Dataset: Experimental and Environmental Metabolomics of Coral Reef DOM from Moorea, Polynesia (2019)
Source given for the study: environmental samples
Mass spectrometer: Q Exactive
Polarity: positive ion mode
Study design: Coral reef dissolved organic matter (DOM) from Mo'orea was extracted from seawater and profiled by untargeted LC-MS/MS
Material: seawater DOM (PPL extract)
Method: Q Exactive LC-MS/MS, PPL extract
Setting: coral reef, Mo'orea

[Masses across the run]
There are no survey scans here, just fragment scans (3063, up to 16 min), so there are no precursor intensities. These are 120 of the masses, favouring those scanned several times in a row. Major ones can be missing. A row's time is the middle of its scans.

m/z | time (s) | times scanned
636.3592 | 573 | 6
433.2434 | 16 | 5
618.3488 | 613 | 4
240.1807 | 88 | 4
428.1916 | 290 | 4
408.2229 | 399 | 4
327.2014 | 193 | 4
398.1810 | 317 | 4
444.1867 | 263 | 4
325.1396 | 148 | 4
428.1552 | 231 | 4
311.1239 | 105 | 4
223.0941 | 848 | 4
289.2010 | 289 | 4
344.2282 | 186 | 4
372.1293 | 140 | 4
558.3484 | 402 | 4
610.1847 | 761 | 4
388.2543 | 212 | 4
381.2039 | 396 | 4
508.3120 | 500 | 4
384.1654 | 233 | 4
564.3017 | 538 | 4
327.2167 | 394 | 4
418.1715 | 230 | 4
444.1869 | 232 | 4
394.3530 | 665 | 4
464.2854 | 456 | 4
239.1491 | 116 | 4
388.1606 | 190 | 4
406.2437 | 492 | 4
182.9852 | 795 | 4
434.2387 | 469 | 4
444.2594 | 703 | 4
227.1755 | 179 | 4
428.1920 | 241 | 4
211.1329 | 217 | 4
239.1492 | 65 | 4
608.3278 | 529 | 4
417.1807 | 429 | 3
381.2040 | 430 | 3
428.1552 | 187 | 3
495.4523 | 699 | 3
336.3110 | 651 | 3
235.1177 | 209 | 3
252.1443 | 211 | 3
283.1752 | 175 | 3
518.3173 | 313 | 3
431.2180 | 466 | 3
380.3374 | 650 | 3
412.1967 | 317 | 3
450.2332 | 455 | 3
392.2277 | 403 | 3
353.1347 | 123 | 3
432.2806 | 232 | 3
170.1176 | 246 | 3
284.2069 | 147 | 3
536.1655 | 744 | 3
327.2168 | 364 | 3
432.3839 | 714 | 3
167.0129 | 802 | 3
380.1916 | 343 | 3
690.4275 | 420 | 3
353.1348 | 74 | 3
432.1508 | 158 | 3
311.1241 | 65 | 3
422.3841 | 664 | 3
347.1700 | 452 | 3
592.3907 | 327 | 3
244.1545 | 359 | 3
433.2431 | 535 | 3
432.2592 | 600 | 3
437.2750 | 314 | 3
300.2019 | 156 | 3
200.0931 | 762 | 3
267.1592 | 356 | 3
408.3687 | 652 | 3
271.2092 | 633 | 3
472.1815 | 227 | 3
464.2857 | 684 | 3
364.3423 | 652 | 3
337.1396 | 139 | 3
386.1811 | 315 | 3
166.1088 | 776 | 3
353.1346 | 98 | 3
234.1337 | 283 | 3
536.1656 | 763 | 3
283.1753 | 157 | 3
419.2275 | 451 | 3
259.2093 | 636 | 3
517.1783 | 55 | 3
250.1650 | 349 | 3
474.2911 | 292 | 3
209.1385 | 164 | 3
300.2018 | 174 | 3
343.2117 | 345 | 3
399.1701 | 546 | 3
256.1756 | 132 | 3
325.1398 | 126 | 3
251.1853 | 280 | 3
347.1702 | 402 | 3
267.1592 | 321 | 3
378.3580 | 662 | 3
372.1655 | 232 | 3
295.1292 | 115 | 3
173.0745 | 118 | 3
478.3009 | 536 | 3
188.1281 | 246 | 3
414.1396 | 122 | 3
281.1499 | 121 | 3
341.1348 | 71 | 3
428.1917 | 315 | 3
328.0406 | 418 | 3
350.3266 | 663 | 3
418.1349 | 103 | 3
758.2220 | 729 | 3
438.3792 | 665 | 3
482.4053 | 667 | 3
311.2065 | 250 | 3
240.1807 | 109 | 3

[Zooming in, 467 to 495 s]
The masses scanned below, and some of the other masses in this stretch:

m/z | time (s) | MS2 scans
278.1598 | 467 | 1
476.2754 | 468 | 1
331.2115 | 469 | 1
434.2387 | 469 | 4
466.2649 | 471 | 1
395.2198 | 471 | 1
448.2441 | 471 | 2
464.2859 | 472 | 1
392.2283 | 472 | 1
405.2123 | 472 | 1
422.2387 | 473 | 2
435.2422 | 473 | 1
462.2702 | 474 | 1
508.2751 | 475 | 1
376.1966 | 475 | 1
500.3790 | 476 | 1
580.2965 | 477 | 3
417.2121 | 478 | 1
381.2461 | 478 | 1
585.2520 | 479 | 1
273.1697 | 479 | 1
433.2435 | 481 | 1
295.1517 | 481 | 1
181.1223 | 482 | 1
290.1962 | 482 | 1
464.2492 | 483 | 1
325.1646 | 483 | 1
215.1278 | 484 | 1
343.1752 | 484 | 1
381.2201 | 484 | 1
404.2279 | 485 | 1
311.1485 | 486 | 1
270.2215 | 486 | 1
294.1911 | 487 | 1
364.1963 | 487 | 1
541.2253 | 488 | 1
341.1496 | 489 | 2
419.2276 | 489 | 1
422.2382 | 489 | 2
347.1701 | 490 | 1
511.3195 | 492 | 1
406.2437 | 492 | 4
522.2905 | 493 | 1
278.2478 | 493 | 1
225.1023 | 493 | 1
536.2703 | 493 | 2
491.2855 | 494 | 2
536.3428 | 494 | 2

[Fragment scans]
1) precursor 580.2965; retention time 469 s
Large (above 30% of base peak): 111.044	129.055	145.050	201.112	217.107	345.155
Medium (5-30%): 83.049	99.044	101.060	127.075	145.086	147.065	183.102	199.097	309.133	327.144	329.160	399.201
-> C26H46NO13+; most likely C26H42O13 as [M+NH4]+. No structure assigned.
Peak formulas, by exact mass:
- 399.201: C20H31O8+
- 345.155: C16H25O8+
- 329.160: C16H25O7+
- 327.144: C16H23O7+
- 309.133: C16H21O6+
- 217.107: C10H17O5+
- 201.112: C10H17O4+
- 199.097: C10H15O4+
- 183.102: C10H15O3+
- 147.065: C6H11O4+
- 145.086: C7H13O3+
- 145.050: C6H9O4+
- 127.075: C7H11O2+
- 111.044: C6H7O2+
- 101.060: C5H9O2+
- 99.044: C5H7O2+
- 83.049: C5H7O+

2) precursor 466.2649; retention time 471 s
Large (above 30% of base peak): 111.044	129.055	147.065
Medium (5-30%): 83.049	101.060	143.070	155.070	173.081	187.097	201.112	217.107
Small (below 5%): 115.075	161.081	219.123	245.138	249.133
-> C21H40NO10+; most likely C21H36O10 as [M+NH4]+. No structure assigned.
Peak formulas, by exact mass:
- 217.107: C10H17O5+
- 201.112: C10H17O4+
- 187.097: C9H15O4+
- 173.081: C8H13O4+
- 161.081: C7H13O4+
- 155.070: C8H11O3+
- 147.065: C6H11O4+
- 143.070: C7H11O3+
- 111.044: C6H7O2+
- 101.060: C5H9O2+
- 83.049: C5H7O+

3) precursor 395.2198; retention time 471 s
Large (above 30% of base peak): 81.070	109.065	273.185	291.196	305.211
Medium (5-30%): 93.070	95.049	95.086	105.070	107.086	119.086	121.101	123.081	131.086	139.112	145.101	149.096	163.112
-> Low-mass fragments fit 163.112 C11H15O+, 149.096 C10H13O+, 145.101 C11H13+, 139.112 C9H15O+, 131.086 C10H11+, 123.081 C8H11O+, 121.101 C9H13+, 119.086 C9H11+, 109.065 C7H9O+, 107.086 C8H11+, 105.070 C8H9+, 95.086 C7H11+, 95.049 C6H7O+, 93.070 C7H9+, 81.070 C6H9+. No formula scored well. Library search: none.

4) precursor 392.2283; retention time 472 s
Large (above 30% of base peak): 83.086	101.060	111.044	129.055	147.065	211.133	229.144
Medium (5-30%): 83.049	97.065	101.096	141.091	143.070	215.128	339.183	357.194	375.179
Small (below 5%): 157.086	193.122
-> C18H34NO8+; most likely C18H30O8 as [M+NH4]+. No structure assigned.
Peak formulas, by exact mass:
- 229.144: C12H21O4+
- 215.128: C11H19O4+
- 211.133: C12H19O3+
- 193.122: C12H17O2+
- 157.086: C8H13O3+
- 147.065: C6H11O4+
- 143.070: C7H11O3+
- 141.091: C8H13O2+
- 111.044: C6H7O2+
- 101.096: C6H13O+
- 101.060: C5H9O2+
- 97.065: C6H9O+
- 83.086: C6H11+
- 83.049: C5H7O+
Chance of each structure for C18H30O8 [M+NH4]+:
- 6-[6-(5-carboxypentanoyloxy)hexoxy]-6-oxohexanoic acid, O=C(O)CCCCC(=O)OCCCCCCOC(=O)CCCCC(=O)O, p=0.16
- 6-[4-(5-carboxypentanoyloxy)hexoxy]-6-oxohexanoic acid, CCC(CCCOC(=O)CCCCC(=O)O)OC(=O)CCCCC(=O)O, p=0.04
- CC(CCCOC(=O)CCCCC(=O)O)COC(=O)CCCCC(=O)O, p=0.04
- 6-[5-(5-carboxypentanoyloxy)hexoxy]-6-oxohexanoic acid, CC(CCCCOC(=O)CCCCC(=O)O)OC(=O)CCCCC(=O)O, p=0.04
- CC(CCOC(=O)CCCCC(=O)O)CCOC(=O)CCCCC(=O)O, p=0.03
- none of these, p=0.69

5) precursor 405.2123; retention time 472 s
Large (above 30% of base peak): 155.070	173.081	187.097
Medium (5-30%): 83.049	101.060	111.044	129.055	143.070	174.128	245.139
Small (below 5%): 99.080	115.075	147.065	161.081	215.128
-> C19H33O9+; most likely C19H32O9 as [M+H]+. No structure assigned.
Peak formulas, by exact mass:
- 245.139: C12H21O5+
- 187.097: C9H15O4+
- 173.081: C8H13O4+
- 155.070: C8H11O3+
- 143.070: C7H11O3+
- 111.044: C6H7O2+
- 101.060: C5H9O2+
- 83.049: C5H7O+

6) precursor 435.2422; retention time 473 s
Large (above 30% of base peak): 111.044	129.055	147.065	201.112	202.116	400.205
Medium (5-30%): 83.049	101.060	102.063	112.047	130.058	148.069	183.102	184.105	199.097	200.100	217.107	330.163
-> C20H36NO9+; most likely C20H32O9 as [M+NH4]+. No structure assigned. The selected precursor is its M+1 isotope peak.

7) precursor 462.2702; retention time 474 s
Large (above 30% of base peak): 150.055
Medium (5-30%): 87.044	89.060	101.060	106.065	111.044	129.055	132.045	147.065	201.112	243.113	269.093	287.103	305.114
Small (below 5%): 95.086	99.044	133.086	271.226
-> Tentative composition C22H40NO9+. This ion alone may not settle the call.
Peak formulas, by exact mass:
- 201.112: C10H17O4+
- 150.055: C8H8NO2+
- 147.065: C6H11O4+
- 133.086: C6H13O3+
- 132.045: C8H6NO+
- 111.044: C6H7O2+
- 106.065: C7H8N+
- 101.060: C5H9O2+
- 99.044: C5H7O2+
- 95.086: C7H11+
- 89.060: C4H9O2+
- 87.044: C4H7O2+

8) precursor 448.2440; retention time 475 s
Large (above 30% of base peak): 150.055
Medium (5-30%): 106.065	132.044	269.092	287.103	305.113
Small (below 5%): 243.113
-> Tentative composition C23H34N3O6+.
Peak formulas, by exact mass:
- 305.113: C15H17N2O5+
- 287.103: C15H15N2O4+
- 150.055: C8H8NO2+
- 132.044: C8H6NO+
- 106.065: C7H8N+
Chance of each structure for C23H30N2O6 [M+NH4]+:
- O=C(Nc1ccc(Cc2ccc(NC(=O)OCCCCO)cc2)cc1)OCCCCO, p=0.14
- none of these, p=0.86

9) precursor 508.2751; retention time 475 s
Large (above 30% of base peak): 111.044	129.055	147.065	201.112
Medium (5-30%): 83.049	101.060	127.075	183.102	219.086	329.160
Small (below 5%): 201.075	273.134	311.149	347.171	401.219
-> C23H42NO11+; most likely C23H38O11 as [M+NH4]+. No structure assigned.
Peak formulas, by exact mass:
- 329.160: C16H25O7+
- 273.134: C13H21O6+
- 219.086: C9H15O6+
- 201.112: C10H17O4+
- 201.075: C9H13O5+
- 183.102: C10H15O3+
- 147.065: C6H11O4+
- 127.075: C7H11O2+
- 111.044: C6H7O2+
- 101.060: C5H9O2+
- 83.049: C5H7O+

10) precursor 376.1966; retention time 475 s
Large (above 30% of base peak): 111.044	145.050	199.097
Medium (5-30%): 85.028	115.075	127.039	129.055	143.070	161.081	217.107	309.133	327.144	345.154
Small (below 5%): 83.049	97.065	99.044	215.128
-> C17H30NO8+; most likely C17H26O8 as [M+NH4]+. No structure assigned.
Peak formulas, by exact mass:
- 345.154: C16H25O8+ (CH5N lost)
- 327.144: C16H23O7+
- 309.133: C16H21O6+
- 217.107: C10H17O5+
- 199.097: C10H15O4+
- 161.081: C7H13O4+
- 145.050: C6H9O4+
- 143.070: C7H11O3+
- 127.039: C6H7O3+
- 115.075: C6H11O2+
- 111.044: C6H7O2+
- 85.028: C4H5O2+
- 83.049: C5H7O+

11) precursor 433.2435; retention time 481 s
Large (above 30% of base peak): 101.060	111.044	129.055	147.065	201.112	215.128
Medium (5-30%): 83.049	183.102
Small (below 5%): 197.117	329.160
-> The ion is C21H37O9+.
Peak formulas, by exact mass:
- 215.128: C11H19O4+
- 201.112: C10H17O4+
- 197.117: C11H17O3+
- 183.102: C10H15O3+
- 147.065: C6H11O4+
- 111.044: C6H7O2+
- 101.060: C5H9O2+
- 83.049: C5H7O+

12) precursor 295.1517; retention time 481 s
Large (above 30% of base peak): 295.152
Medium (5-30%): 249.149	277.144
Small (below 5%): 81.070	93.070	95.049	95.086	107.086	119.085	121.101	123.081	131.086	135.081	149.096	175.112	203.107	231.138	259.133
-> The ion is C14H24NaO5+. This ion alone may not settle the call.
Peak formulas, by exact mass:
- 295.152: C14H24NaO5+ precursor
- 203.107: C13H15O2+
- 175.112: C12H15O+
- 149.096: C10H13O+
- 135.081: C9H11O+
- 131.086: C10H11+
- 123.081: C8H11O+
- 121.101: C9H13+
- 119.085: C9H11+
- 107.086: C8H11+
- 95.086: C7H11+
- 95.049: C6H7O+
- 93.070: C7H9+
- 81.070: C6H9+

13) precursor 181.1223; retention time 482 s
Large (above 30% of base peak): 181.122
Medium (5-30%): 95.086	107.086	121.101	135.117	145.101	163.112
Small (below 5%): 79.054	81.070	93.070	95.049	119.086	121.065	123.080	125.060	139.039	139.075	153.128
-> Putatively Dihydroactinidiolide (C11H16O2, [M+H]+): CC1(C)CCCC2(C)OC(=O)C=C12.
Peak formulas, by exact mass:
- 181.122: C11H17O2+ precursor
- 163.112: C11H15O+ (H2O lost)
- 153.128: C10H17O+ (CO lost)
- 145.101: C11H13+ (2 H2O lost)
- 139.075: C8H11O2+ (C3H6 lost)
- 135.117: C10H15+ (CH2O2 lost)
- 125.060: C7H9O2+ (C4H8 lost)
- 123.080: C8H11O+ (C3H6O lost)
- 121.101: C9H13+ (C2H4O2 lost)
- 121.065: C8H9O+ (C3H8O lost)
- 119.086: C9H11+ (C2H6O2 lost)
- 107.086: C8H11+ (C3H6O2 lost)
- 95.086: C7H11+ (C4H6O2 lost)
- 93.070: C7H9+ (C4H8O2 lost)
- 81.070: C6H9+
- 79.054: C6H7+

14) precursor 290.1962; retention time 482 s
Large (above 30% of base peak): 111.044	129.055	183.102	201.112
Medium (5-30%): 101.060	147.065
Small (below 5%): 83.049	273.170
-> The ion is C14H28NO5+.
Peak formulas, by exact mass:
- 201.112: C10H17O4+ (C4H11NO lost)
- 147.065: C6H11O4+
- 111.044: C6H7O2+
- 101.060: C5H9O2+
- 83.049: C5H7O+

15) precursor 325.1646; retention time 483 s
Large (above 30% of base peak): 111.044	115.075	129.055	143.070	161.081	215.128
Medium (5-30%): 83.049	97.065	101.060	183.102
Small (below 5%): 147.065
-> Tentative composition C17H25O6+.
Peak formulas, by exact mass:
- 215.128: C11H19O4+
- 183.102: C10H15O3+
- 161.081: C7H13O4+
- 147.065: C6H11O4+
- 143.070: C7H11O3+
- 115.075: C6H11O2+
- 111.044: C6H7O2+
- 101.060: C5H9O2+
- 97.065: C6H9O+
- 83.049: C5H7O+

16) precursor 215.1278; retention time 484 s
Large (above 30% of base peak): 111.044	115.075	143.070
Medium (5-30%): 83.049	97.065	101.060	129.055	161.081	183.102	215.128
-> The ion is C11H19O4+.
Peak formulas, by exact mass:
- 215.128: C11H19O4+ precursor
- 183.102: C10H15O3+ (CH4O lost)
- 161.081: C7H13O4+ (C4H6 lost)
- 143.070: C7H11O3+ (C4H8O lost)
- 115.075: C6H11O2+
- 111.044: C6H7O2+
- 101.060: C5H9O2+
- 97.065: C6H9O+
- 83.049: C5H7O+

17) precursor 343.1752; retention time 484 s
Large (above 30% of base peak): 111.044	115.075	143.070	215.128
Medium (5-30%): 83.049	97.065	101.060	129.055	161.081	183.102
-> The ion is C17H27O7+.
Peak formulas, by exact mass:
- 215.128: C11H19O4+
- 183.102: C10H15O3+
- 161.081: C7H13O4+
- 143.070: C7H11O3+
- 115.075: C6H11O2+
- 111.044: C6H7O2+
- 101.060: C5H9O2+
- 97.065: C6H9O+
- 83.049: C5H7O+

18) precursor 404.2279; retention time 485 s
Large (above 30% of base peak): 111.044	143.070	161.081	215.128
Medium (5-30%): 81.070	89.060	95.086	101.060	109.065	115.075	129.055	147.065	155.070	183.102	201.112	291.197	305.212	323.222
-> Tentative composition C19H34NO8+. This ion alone may not settle the call.
Peak formulas, by exact mass:
- 291.197: C18H27O3+
- 215.128: C11H19O4+
- 201.112: C10H17O4+
- 183.102: C10H15O3+
- 161.081: C7H13O4+
- 155.070: C8H11O3+
- 147.065: C6H11O4+
- 143.070: C7H11O3+
- 115.075: C6H11O2+
- 111.044: C6H7O2+
- 109.065: C7H9O+
- 101.060: C5H9O2+
- 95.086: C7H11+
- 89.060: C4H9O2+
- 81.070: C6H9+

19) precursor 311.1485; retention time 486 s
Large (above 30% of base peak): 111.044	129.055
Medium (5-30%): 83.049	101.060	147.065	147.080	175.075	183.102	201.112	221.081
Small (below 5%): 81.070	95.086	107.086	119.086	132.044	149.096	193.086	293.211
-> Tentative composition C16H23O6+. This scan alone may not settle the call.
Peak formulas, by exact mass:
- 221.081: C12H13O4+ (C4H10O2 lost)
- 201.112: C10H17O4+
- 183.102: C10H15O3+
- 175.075: C11H11O2+
- 149.096: C10H13O+
- 147.080: C10H11O+
- 147.065: C6H11O4+
- 111.044: C6H7O2+
- 101.060: C5H9O2+
- 83.049: C5H7O+
Chance of each structure for C16H22O6 [M+H]+:
- COC(=O)CCc1oc(CCCC(C)=O)c(C)c1C(=O)OC, p=0.10
- none of these, p=0.90

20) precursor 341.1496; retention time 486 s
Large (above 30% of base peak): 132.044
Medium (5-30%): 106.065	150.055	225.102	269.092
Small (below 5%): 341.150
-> The ion is C19H21N2O4+.
Peak formulas, by exact mass:
- 341.150: C19H21N2O4+ precursor
- 269.092: C15H13N2O3+ (C4H8O lost)
- 225.102: C14H13N2O+
- 150.055: C8H8NO2+
- 132.044: C8H6NO+
- 106.065: C7H8N+

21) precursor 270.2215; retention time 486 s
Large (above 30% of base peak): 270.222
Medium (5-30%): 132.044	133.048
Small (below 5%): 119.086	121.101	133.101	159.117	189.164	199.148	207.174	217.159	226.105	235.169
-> Low-mass fragments fit 159.117 C12H15+, 133.101 C10H13+, 121.101 C9H13+, 119.086 C9H11+. No formula scored well. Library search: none.

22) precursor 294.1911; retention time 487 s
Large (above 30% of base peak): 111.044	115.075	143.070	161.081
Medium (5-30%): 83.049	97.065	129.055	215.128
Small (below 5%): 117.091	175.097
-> C13H28NO6+; most likely C13H24O6 as [M+NH4]+. No structure assigned.
Peak formulas, by exact mass:
- 215.128: C11H19O4+
- 161.081: C7H13O4+
- 143.070: C7H11O3+
- 115.075: C6H11O2+
- 111.044: C6H7O2+
- 97.065: C6H9O+
- 83.049: C5H7O+

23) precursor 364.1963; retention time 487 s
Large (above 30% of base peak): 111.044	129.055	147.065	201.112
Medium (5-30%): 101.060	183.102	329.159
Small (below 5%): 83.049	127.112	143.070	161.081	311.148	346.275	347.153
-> Tentatively 6-[4-(5-carboxypentanoyloxy)butoxy]-6-oxohexanoic acid, O=C(O)CCCCC(=O)OCCCCOC(=O)CCCCC(=O)O or a related isomer (C16H26O8, [M+NH4]+). Likely class: Carboxylic acids and derivatives.
Peak formulas, by exact mass:
- 329.159: C16H25O7+ (H2O + NH3 lost)
- 201.112: C10H17O4+
- 183.102: C10H15O3+
- 147.065: C6H11O4+
- 111.044: C6H7O2+
- 101.060: C5H9O2+
- 83.049: C5H7O+
Chance of each structure for C16H26O8 [M+NH4]+:
- 6-[4-(5-carboxypentanoyloxy)butoxy]-6-oxohexanoic acid, O=C(O)CCCCC(=O)OCCCCOC(=O)CCCCC(=O)O, p=0.41
- 6-[3-(5-carboxypentanoyloxy)butoxy]-6-oxohexanoic acid, CC(CCOC(=O)CCCCC(=O)O)OC(=O)CCCCC(=O)O, p=0.15
- none of these, p=0.44

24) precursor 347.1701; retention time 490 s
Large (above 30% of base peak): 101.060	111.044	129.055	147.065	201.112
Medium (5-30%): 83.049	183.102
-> C16H27O8+; most likely C16H26O8 as [M+H]+. No structure assigned.
Peak formulas, by exact mass:
- 201.112: C10H17O4+
- 183.102: C10H15O3+
- 147.065: C6H11O4+
- 111.044: C6H7O2+
- 101.060: C5H9O2+
- 83.049: C5H7O+
Chance of each structure for C16H26O8 [M+H]+:
- 6-[4-(5-carboxypentanoyloxy)butoxy]-6-oxohexanoic acid, O=C(O)CCCCC(=O)OCCCCOC(=O)CCCCC(=O)O, p=0.42
- 6-[3-(5-carboxypentanoyloxy)butoxy]-6-oxohexanoic acid, CC(CCOC(=O)CCCCC(=O)O)OC(=O)CCCCC(=O)O, p=0.15
- CC(COC(=O)CCCCC(=O)O)COC(=O)CCCCC(=O)O, p=0.05
- none of these, p=0.38

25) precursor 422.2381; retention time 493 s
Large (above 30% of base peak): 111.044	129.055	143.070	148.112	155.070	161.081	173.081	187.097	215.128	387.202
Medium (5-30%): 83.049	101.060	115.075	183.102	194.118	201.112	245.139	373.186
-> The ion is C19H36NO9+.
Peak formulas, by exact mass:
- 387.202: C19H31O8+ (H2O + NH3 lost)
- 373.186: C18H29O8+
- 245.139: C12H21O5+
- 215.128: C11H19O4+
- 201.112: C10H17O4+
- 194.118: C11H16NO2+
- 187.097: C9H15O4+
- 183.102: C10H15O3+
- 173.081: C8H13O4+
- 161.081: C7H13O4+
- 155.070: C8H11O3+
- 143.070: C7H11O3+
- 115.075: C6H11O2+
- 111.044: C6H7O2+
- 101.060: C5H9O2+
- 83.049: C5H7O+

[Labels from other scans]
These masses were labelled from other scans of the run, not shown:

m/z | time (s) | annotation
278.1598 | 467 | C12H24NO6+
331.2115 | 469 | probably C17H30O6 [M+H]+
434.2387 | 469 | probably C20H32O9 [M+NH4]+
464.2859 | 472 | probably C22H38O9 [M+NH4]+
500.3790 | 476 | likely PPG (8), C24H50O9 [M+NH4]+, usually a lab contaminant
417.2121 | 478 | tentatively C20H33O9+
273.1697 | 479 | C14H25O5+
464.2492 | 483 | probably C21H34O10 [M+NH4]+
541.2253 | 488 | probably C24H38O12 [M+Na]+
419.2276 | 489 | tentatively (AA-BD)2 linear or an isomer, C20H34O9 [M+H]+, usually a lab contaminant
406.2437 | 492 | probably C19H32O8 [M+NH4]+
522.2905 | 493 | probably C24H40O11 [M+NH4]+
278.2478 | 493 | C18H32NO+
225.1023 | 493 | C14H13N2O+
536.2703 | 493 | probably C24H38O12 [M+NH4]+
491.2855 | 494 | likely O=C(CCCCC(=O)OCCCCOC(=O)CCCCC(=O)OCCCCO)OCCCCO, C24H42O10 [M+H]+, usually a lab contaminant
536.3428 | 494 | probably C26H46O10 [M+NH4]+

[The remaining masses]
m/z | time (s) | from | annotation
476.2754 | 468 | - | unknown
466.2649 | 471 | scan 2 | probably C21H36O10 [M+NH4]+
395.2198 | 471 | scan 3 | unknown
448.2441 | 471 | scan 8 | tentatively C23H34N3O6+
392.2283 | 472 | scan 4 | probably C18H30O8 [M+NH4]+
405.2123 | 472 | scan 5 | probably C19H32O9 [M+H]+
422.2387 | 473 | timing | probably [M+NH4]+ of the molecule that gives 405.2123 (C19H32O9)
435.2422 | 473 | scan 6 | perhaps an isotope peak of C20H36NO9+
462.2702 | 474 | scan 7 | tentatively C22H40NO9+
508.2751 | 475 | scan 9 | probably C23H38O11 [M+NH4]+
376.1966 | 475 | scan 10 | probably C17H26O8 [M+NH4]+
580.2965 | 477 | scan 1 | probably C26H42O13 [M+NH4]+
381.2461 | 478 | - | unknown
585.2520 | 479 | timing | probably [M+Na]+ of the molecule that gives 580.2965 (C26H42O13)
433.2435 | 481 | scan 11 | C21H37O9+
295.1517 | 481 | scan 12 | probably C14H24NaO5+
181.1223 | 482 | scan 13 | putatively Dihydroactinidiolide, C11H16O2 [M+H]+
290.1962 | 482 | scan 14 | C14H28NO5+
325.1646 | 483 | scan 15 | tentatively C17H25O6+
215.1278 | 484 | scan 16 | C11H19O4+
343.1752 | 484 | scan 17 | C17H27O7+
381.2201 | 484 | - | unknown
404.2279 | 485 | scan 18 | tentatively C19H34NO8+
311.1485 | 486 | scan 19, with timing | probably [M+H-2H2O]+ of the molecule that gives 347.1701 (C16H26O8)
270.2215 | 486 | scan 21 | unknown
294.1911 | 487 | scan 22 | probably C13H24O6 [M+NH4]+
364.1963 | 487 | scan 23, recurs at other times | tentatively 6-[4-(5-carboxypentanoyloxy)butoxy]-6-oxohexanoic acid or an isomer, C16H26O8 [M+NH4]+, usually a lab contaminant (perhaps background, or a peak's tail)
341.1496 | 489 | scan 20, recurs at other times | C19H21N2O4+ (perhaps background, or a peak's tail)
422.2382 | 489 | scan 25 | C19H36NO9+
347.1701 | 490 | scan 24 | probably C16H26O8 [M+H]+
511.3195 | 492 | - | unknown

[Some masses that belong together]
- At 472 s, 2 masses probably come from one molecule, C19H32O9: 405.2123 [M+H]+ and 422.2387 [M+NH4]+.
- At 477 s, 2 masses probably come from one molecule, C26H42O13: 580.2965 [M+NH4]+ and 585.2520 [M+Na]+.
- At 490 s, 2 masses probably come from one molecule, C16H26O8: 347.1701 [M+H]+ and 311.1485 [M+H-2H2O]+.